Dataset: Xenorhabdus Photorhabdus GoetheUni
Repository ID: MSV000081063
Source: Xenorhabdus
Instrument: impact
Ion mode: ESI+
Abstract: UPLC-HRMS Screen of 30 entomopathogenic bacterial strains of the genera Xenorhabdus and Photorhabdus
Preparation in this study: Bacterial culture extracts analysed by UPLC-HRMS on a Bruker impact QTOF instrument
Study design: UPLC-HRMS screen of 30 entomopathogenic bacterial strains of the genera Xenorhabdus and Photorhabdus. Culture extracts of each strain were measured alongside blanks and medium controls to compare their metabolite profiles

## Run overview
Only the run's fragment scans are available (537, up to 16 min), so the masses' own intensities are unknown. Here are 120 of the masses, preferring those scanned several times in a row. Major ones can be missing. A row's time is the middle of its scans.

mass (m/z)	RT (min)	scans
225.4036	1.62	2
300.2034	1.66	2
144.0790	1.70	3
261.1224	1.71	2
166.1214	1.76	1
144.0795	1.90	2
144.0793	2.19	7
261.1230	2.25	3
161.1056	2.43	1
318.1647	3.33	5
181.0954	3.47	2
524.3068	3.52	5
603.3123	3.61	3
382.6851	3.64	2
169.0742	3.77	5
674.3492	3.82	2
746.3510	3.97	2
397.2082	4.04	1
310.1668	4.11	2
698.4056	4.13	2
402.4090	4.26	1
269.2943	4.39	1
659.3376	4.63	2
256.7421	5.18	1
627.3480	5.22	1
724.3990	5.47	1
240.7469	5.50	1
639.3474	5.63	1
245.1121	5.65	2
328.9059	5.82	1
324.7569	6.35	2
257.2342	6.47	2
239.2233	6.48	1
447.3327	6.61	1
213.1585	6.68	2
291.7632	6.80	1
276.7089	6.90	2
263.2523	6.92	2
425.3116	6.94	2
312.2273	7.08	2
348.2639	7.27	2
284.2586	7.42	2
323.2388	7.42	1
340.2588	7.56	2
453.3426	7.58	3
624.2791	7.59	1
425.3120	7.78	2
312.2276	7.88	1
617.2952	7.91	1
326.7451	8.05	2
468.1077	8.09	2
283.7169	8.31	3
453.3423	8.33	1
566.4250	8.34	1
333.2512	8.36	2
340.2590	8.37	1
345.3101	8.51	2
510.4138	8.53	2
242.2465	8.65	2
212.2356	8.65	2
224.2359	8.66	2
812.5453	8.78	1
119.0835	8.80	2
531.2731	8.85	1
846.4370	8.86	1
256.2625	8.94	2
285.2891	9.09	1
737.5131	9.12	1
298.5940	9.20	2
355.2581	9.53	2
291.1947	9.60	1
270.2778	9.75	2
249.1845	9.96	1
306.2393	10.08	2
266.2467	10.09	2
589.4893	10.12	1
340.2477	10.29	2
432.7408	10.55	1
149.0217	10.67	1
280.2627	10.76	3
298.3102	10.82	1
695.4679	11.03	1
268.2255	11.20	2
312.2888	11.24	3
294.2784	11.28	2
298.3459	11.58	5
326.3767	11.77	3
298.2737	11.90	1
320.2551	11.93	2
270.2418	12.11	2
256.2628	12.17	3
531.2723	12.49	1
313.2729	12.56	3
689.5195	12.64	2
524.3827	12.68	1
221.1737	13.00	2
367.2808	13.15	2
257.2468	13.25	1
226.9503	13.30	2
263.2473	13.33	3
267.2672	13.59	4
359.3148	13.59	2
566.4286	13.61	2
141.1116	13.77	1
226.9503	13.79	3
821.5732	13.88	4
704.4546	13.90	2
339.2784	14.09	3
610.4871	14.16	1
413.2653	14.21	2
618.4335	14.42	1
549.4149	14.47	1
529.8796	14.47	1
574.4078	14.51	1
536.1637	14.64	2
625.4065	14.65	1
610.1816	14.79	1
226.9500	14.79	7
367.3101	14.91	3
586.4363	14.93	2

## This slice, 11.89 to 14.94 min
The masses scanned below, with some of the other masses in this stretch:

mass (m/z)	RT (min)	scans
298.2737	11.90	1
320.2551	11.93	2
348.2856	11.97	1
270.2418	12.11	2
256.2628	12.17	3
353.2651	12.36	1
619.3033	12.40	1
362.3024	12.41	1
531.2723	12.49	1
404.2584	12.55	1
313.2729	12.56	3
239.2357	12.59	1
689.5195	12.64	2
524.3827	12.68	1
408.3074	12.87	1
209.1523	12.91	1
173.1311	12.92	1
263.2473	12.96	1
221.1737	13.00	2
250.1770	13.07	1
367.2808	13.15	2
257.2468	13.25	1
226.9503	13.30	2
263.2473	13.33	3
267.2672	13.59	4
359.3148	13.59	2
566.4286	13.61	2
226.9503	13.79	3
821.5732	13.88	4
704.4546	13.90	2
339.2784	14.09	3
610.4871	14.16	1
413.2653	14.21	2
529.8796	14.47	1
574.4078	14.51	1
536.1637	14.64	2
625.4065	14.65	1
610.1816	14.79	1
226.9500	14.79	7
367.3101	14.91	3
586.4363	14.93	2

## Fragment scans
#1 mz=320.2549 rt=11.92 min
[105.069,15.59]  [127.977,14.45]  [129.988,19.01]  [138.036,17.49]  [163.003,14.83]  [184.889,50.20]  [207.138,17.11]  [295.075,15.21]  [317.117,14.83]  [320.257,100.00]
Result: Composition C18H35NNaO2+; not identified further. Another ion of the same compound would help confirm this. Some main peaks are unassigned, so the spectrum may be mixed.

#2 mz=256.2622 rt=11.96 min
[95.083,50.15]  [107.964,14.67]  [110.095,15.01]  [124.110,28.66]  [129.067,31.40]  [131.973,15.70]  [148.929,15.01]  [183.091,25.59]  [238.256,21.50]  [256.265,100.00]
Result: Candidate ion formulas, none certain: C16H34NO+ 0.15. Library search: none.

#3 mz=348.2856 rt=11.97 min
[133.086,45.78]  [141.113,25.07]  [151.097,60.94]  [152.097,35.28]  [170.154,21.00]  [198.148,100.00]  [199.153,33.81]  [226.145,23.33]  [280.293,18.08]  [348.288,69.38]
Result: Ion formula probably C20H39NNaO2+. Another ion of the same compound would help confirm this.
Peak assignments: m/z 170.154 C10H20NO+; m/z 198.148 C11H20NO2+

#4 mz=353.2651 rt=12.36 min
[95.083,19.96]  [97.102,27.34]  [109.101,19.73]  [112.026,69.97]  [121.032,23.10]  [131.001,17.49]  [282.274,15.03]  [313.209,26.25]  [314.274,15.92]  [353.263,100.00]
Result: Ion formula probably C19H38NaO4+. Another ion of the same compound would help confirm this.

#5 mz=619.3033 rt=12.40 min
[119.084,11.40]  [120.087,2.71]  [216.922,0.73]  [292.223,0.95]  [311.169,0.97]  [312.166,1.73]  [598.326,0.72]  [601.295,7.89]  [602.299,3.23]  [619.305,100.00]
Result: Mass differences fit H2O to 601.295. Candidate ion formulas, none certain: C28H47N2O13+ 0.28. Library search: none.

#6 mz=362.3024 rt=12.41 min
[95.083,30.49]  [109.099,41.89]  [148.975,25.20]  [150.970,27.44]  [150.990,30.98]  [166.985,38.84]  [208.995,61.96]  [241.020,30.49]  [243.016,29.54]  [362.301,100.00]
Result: Composition C21H41NNaO2+; not identified further. Another ion of the same compound would help confirm this. Some main peaks are unassigned, so the spectrum may be mixed.

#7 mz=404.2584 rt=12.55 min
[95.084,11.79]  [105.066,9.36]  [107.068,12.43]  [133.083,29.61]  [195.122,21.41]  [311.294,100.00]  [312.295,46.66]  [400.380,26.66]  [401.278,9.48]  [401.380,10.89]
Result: Fragments with one fitting formula: 107.068 C4H11O3+. Formula: undetermined. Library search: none.

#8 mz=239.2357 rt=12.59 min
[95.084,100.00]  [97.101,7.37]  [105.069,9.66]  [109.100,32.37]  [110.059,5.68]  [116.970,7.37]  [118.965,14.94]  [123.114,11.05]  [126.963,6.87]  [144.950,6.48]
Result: Likely formula C16H30O ([M+H]+, ion C16H31O+).
Ranked candidates for C16H30O [M+H]+: Muscone, CC1CCCCCCCCCCCCC(=O)C1, p=0.32; not listed, p=0.68
Peak assignments: m/z 95.084 C7H11+; m/z 97.101 C7H13+; m/z 109.100 C8H13+; m/z 123.114 C9H15+

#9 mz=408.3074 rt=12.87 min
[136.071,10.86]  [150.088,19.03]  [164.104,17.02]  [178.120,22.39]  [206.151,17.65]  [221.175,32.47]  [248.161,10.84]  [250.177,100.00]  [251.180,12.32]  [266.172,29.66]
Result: Candidate ion formulas, none certain: C24H42NO4+ 0.81. The first would be C24H41NO4 as [M+H]+. Assuming C24H42NO4+: peaks explained: 266.172 C15H24NO3+, 250.177 C15H24NO2+, 248.161 C15H22NO2+, 206.151 C13H20NO+, 178.120 C11H16NO+, 164.104 C10H14NO+. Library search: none.

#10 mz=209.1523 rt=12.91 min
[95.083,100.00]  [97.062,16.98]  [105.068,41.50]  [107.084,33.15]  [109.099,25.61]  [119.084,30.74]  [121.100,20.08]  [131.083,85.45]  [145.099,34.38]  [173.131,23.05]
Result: Ion formula probably C13H21O2+.
Peak assignments: m/z 95.083 C7H11+; m/z 97.062 C6H9O+; m/z 105.068 C8H9+; m/z 107.084 C8H11+; m/z 109.099 C8H13+; m/z 119.084 C9H11+ (loss of C4H10O2); m/z 121.100 C9H13+ (loss of C4H8O2); m/z 131.083 C10H11+; m/z 145.099 C11H13+; m/z 173.131 C13H17+ (loss of 2 H2O)

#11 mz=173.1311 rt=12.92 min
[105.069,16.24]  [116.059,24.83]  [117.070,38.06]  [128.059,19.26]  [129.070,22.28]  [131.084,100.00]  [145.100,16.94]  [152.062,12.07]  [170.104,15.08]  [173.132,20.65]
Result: Ion formula probably C13H17+.
Peak assignments: m/z 105.069 C8H9+ (loss of C5H8); m/z 117.070 C9H9+ (loss of C4H8); m/z 129.070 C10H9+ (loss of C3H8); m/z 131.084 C10H11+ (loss of C3H6); m/z 145.100 C11H13+ (loss of C2H4); m/z 173.132 C13H17+ precursor

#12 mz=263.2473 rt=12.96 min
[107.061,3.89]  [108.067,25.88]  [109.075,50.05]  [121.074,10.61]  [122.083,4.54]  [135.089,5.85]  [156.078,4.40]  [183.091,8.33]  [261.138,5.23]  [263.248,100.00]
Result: Ion formula probably C17H31N2+.
Peak assignments: m/z 109.075 C6H9N2+; m/z 121.074 C7H9N2+; m/z 135.089 C8H11N2+; m/z 263.248 C17H31N2+ precursor

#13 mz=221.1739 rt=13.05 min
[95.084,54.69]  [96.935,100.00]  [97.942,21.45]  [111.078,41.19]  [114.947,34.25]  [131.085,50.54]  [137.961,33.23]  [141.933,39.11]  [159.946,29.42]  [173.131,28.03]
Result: Formula: undetermined. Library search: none.

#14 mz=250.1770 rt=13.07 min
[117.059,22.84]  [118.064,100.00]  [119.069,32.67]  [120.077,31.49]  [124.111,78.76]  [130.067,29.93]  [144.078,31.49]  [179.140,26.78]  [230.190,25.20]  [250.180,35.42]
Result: Composition C13H25NNaO2+; not identified further. Another ion of the same compound would help confirm this.

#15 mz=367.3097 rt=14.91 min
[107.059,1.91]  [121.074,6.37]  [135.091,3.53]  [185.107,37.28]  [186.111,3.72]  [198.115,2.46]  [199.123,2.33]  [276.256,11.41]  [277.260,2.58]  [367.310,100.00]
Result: Candidate ion formulas, none certain: C25H39N2+ 0.45. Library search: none.

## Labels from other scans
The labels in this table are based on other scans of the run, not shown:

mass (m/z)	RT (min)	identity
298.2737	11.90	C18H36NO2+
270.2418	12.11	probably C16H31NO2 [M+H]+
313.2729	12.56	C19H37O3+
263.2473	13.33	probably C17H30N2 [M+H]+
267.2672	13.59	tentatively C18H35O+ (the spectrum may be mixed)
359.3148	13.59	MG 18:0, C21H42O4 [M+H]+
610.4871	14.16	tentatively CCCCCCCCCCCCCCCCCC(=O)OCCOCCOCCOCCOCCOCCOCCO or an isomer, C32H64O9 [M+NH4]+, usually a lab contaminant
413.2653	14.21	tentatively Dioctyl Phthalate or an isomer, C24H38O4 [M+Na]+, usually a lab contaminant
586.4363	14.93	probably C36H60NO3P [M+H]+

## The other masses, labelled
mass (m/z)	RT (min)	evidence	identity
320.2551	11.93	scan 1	probably C18H35NNaO2+ (the spectrum may be mixed)
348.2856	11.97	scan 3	tentatively C20H39NNaO2+
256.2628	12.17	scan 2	not assigned
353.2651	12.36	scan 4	tentatively C19H38NaO4+
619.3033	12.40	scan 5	not assigned
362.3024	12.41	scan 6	probably C21H41NNaO2+ (the spectrum may be mixed)
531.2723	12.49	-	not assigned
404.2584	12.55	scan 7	not assigned
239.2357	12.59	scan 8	probably C16H30O [M+H]+
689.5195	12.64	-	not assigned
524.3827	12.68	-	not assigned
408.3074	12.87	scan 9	not assigned
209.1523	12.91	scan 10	tentatively C13H21O2+
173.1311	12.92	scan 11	tentatively C13H17+
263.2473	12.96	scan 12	tentatively C17H31N2+
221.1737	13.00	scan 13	not assigned
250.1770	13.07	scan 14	probably C13H25NNaO2+
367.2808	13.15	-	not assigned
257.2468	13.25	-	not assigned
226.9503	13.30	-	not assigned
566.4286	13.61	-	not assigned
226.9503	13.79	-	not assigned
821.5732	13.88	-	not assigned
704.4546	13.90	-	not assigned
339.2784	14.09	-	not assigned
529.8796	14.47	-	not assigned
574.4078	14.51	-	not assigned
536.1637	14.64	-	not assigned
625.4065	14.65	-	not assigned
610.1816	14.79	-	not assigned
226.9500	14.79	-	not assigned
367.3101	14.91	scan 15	not assigned